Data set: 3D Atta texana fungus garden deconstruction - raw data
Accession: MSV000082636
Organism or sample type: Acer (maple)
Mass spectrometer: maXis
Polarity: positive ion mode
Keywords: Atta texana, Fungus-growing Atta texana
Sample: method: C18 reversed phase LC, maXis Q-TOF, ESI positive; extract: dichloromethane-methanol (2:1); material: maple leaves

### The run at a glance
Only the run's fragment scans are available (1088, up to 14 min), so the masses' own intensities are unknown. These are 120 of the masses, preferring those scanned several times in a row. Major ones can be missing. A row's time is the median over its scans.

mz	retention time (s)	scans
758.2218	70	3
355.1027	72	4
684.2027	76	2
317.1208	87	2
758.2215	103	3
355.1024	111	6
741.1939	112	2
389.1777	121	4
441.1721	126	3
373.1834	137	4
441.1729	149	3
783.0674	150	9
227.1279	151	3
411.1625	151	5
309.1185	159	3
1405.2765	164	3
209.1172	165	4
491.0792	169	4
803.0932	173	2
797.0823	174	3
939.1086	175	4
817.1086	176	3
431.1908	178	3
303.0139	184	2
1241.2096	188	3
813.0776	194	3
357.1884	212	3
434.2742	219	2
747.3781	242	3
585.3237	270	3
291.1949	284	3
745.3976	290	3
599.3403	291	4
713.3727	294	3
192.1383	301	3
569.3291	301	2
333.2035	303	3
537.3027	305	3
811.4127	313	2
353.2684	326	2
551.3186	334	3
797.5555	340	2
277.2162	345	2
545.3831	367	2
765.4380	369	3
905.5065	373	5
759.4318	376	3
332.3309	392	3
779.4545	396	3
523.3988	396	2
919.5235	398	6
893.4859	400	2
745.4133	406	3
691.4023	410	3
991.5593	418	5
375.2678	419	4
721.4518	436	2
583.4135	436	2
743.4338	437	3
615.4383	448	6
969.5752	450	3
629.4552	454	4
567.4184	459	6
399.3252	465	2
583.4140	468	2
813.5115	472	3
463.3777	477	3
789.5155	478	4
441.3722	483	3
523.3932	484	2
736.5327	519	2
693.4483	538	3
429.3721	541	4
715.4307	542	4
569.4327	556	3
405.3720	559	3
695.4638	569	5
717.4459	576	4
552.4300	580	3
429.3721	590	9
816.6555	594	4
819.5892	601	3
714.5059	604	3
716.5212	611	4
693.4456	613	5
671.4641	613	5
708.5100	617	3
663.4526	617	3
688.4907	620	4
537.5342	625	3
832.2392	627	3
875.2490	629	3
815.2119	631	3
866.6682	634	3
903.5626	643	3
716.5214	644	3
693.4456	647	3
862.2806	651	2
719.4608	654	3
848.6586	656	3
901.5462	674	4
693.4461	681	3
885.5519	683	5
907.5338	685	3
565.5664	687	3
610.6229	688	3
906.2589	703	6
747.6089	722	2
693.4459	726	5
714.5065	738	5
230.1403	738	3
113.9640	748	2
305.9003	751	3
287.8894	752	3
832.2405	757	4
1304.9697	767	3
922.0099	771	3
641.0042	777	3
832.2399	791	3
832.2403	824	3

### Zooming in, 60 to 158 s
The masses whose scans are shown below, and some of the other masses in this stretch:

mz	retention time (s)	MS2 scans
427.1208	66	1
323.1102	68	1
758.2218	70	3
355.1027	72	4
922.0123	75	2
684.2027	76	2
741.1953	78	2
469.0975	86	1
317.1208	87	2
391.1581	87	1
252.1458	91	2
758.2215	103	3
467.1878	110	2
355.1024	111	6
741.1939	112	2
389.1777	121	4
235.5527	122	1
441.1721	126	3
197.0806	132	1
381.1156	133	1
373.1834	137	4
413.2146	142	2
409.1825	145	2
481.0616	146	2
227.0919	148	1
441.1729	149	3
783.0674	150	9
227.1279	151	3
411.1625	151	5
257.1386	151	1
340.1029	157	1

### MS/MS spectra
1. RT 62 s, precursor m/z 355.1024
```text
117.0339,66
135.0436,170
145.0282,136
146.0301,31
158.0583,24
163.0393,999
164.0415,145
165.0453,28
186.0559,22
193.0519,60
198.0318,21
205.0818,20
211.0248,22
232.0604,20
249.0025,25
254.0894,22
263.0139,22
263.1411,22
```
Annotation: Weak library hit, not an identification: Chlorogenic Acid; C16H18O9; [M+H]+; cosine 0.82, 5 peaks.

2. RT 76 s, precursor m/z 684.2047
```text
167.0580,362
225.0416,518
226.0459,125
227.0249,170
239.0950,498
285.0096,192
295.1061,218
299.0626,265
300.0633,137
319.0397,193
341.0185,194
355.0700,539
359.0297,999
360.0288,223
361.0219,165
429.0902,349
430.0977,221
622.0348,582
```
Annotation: Reads as siloxane background ion.

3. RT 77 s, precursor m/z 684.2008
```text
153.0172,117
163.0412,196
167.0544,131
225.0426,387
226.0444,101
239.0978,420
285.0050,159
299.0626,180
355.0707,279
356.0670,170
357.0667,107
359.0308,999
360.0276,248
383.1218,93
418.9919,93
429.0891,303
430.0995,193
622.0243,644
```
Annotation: Reads as siloxane background ion.

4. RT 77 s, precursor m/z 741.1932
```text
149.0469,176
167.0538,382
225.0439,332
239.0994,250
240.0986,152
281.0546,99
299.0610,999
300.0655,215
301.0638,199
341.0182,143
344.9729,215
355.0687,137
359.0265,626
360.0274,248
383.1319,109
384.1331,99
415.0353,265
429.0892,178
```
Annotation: Reads as siloxane background ion.

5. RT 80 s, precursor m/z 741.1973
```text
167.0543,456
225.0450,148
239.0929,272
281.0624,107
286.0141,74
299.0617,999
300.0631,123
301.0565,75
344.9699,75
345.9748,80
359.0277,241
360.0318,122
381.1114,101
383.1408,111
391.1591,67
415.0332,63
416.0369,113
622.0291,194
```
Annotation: Reads as siloxane background ion. This scan alone may not settle the call.

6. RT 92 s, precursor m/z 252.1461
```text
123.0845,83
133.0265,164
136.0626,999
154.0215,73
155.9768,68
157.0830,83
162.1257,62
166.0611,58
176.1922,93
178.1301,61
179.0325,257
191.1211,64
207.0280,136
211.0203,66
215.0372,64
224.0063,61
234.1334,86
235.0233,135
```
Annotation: Not annotated.

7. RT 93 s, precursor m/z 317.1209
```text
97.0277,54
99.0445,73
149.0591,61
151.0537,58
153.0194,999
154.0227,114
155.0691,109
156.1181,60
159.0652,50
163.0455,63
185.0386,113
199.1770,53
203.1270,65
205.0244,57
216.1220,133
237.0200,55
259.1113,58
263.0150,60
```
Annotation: Losses from the precursor: C6H10O5 to 155.0691. Small ions: 99.0445 C5H7O2+.

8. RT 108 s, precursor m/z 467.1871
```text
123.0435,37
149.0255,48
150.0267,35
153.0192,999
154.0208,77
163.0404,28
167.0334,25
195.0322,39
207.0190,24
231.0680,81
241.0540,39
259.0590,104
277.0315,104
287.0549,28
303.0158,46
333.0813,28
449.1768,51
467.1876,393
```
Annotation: Best ion formula, uncertain: C21H32NaO10+.
Assigned peaks: 153.0192 C7H5O4+ | 259.0590 C12H12NaO5+ | 277.0315 C11H10NaO7+ (C10H22O3 lost) | 449.1768 C21H30NaO9+ (H2O lost) | 467.1876 C21H32NaO10+ (precursor)

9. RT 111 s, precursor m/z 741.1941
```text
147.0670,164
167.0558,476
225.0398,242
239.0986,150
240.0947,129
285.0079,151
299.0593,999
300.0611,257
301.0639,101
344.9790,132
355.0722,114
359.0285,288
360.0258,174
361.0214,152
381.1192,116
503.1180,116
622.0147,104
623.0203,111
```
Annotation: Reads as siloxane background ion. This scan alone may not settle the call.

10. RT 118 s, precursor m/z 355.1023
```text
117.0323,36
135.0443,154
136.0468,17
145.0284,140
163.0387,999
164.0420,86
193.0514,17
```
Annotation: Chlorogenic Acid, C16H18O9, [M+H]+, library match (level 2). SMILES OC(=O)C1(O)CC(O)C(O)C(OC(=O)C=Cc2ccc(O)c(O)c2)C1 The isomer Cryptochlorogenic acid (O=C(C=Cc1ccc(O)c(O)c1)OC1C(O)CC(O)(C(=O)O)CC1O) fits about as well. Class: Organooxygen compounds.
Assigned peaks: 135.0443 C8H7O2+ | 145.0284 C9H5O2+ | 163.0387 C9H7O3+ (C7H12O6 lost)

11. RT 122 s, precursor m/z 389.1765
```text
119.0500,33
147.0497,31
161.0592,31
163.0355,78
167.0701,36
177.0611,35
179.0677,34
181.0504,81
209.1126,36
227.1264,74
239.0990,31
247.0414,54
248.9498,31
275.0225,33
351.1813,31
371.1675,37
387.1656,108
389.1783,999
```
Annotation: Losses from the precursor: H2O to 371.1675, C6H12O6 to 209.1126.

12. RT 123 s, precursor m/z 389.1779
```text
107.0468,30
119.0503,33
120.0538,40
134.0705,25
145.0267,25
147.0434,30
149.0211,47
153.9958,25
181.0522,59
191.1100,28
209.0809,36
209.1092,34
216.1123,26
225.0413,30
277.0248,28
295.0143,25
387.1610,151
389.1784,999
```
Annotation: Best ion formula, uncertain: C16H30NaO9+.

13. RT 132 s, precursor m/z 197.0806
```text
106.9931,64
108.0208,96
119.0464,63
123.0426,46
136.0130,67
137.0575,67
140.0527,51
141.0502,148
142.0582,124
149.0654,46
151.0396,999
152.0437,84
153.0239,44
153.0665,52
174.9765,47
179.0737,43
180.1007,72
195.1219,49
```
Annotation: Likely formula C10H12O4 ([M+H]+, ion C10H13O4+).
Assigned peaks: 151.0396 C8H7O3+ (C2H6O lost)

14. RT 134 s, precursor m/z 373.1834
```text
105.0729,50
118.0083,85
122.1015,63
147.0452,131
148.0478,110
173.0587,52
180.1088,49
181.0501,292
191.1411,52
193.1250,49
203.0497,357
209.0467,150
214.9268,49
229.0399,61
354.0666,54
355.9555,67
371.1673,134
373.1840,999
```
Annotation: Best ion formula, uncertain: C16H30NaO8+. This spectrum alone may not be enough to confirm it.

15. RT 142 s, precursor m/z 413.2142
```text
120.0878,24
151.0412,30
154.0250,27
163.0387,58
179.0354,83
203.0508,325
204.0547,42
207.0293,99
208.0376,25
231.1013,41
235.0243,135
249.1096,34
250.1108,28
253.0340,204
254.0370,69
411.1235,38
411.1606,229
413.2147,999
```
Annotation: Unknown.

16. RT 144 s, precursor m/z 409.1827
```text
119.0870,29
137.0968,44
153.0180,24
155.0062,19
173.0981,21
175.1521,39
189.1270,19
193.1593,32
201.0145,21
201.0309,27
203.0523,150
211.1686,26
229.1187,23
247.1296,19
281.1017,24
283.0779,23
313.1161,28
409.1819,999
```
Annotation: Likely formula C19H30O8 ([M+Na]+, ion C19H30NaO8+).
Assigned peaks: 137.0968 C9H13O+ | 153.0180 C7H5O4+ | 189.1270 C13H17O+ | 193.1593 C13H21O+ | 203.0523 C6H12NaO6+ | 211.1686 C13H23O2+ (C6H7NaO6 lost) | 247.1296 C13H20NaO3+ (C6H10O5 lost) | 281.1017 C14H17O6+ | 283.0779 C11H16NaO7+ (C8H14O lost) | 409.1819 C19H30NaO8+ (precursor)

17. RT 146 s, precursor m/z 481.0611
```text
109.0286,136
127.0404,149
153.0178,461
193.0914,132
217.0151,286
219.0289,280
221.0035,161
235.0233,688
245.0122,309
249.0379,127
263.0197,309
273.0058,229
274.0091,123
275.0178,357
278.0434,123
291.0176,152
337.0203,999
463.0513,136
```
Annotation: Best ion formula, uncertain: C20H17O14+.
Assigned peaks: 109.0286 C6H5O2+ | 153.0178 C7H5O4+ | 219.0289 C11H7O5+ | 235.0233 C11H7O6+ | 263.0197 C12H7O7+ | 275.0178 C13H7O7+ | 278.0434 C13H10O7+• | 337.0203 C14H9O10+ (C6H8O4 lost) | 463.0513 C20H15O13+ (H2O lost)

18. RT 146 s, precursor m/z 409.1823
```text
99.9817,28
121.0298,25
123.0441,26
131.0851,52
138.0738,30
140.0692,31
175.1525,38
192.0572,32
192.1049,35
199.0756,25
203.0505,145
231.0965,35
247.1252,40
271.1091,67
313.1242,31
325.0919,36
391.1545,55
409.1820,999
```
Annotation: Best ion formula, uncertain: C19H30NaO8+. This scan alone may not settle the call.

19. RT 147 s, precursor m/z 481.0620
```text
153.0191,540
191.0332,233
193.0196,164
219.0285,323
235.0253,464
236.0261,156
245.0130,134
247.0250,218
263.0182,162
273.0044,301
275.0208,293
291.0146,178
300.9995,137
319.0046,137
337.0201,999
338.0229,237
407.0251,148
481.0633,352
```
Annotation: Best ion formula, uncertain: C20H17O14+.
Assigned peaks: 153.0191 C7H5O4+ | 191.0332 C10H7O4+ | 219.0285 C11H7O5+ | 247.0250 C12H7O6+ | 263.0182 C12H7O7+ | 291.0146 C13H7O8+ (C7H10O6 lost) | 337.0201 C14H9O10+ (C6H8O4 lost) | 407.0251 C17H11O12+ (C3H6O2 lost) | 481.0633 C20H17O14+ (precursor)

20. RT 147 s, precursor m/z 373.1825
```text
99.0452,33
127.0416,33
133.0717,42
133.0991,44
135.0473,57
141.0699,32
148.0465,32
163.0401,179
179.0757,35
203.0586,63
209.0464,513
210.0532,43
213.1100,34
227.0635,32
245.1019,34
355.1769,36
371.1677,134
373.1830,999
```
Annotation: Small ions: 141.0699 C11H9+.

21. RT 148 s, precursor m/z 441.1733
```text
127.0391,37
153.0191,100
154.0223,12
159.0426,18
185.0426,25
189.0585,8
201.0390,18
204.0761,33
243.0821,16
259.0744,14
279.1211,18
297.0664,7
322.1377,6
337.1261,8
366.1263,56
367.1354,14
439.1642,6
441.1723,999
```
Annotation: Losses from the precursor: C6H10O5 to 279.1211. Small ions: 127.0391 C6H7O3+.

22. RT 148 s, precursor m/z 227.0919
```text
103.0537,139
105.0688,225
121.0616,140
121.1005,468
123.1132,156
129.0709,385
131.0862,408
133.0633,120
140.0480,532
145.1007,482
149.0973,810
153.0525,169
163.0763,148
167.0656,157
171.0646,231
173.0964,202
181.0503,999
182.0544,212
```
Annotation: Best ion formula, uncertain: C11H15O5+. This scan alone may not settle the call.

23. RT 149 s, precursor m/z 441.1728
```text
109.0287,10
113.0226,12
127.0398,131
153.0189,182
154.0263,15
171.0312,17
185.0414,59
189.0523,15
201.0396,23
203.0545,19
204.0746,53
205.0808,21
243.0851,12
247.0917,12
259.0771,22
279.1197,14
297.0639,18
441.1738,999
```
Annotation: Small ions: 127.0398 C6H7O3+, 109.0287 C6H5O2+.

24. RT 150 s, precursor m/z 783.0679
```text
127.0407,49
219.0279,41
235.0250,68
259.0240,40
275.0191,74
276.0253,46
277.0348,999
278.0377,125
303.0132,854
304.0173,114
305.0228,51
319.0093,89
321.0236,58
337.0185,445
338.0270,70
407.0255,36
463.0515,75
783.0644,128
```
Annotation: Likely formula C34H22O22 ([M+H]+, ion C34H23O22+). Likely class: Tannins.
Assigned peaks: 219.0279 C11H7O5+ | 235.0250 C11H7O6+ | 259.0240 C13H7O6+ | 275.0191 C13H7O7+ | 277.0348 C13H9O7+ | 321.0236 C14H9O9+ | 337.0185 C14H9O10+ | 463.0515 C20H15O13+ | 783.0644 C34H23O22+ (precursor)

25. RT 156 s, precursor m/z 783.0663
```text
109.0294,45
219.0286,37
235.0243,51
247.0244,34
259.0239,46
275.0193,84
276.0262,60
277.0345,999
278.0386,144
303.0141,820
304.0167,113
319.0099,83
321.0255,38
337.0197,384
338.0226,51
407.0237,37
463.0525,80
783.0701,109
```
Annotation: Likely formula C34H22O22 ([M+H]+, ion C34H23O22+). Likely class: Tannins.
Assigned peaks: 109.0294 C6H5O2+ | 235.0243 C11H7O6+ | 259.0239 C13H7O6+ | 275.0193 C13H7O7+ | 277.0345 C13H9O7+ | 337.0197 C14H9O10+ | 463.0525 C20H15O13+ | 783.0701 C34H23O22+ (precursor)

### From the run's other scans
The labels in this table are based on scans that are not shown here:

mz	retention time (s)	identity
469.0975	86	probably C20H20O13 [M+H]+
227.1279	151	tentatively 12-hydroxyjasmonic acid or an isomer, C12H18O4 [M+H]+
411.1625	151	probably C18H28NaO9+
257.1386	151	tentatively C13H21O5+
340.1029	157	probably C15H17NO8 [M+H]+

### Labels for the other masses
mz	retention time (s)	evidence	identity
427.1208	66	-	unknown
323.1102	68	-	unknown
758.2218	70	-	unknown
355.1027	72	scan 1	unknown
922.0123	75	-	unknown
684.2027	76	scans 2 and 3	probably a siloxane background ion
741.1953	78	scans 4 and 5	probably a siloxane background ion
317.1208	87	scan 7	unknown
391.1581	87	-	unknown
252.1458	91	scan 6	unknown
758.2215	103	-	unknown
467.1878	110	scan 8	tentatively C21H32NaO10+
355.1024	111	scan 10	putatively Chlorogenic Acid or an isomer, C16H18O9 [M+H]+
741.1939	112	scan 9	probably a siloxane background ion
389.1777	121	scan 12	tentatively C16H30NaO9+
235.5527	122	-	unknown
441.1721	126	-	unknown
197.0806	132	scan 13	probably C10H12O4 [M+H]+
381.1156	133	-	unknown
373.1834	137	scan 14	tentatively C16H30NaO8+
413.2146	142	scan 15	unknown
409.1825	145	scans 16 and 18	probably C19H30O8 [M+Na]+
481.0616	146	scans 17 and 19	tentatively C20H17O14+
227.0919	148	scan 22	tentatively C11H15O5+
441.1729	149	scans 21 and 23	unknown
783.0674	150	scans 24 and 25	probably C34H22O22 [M+H]+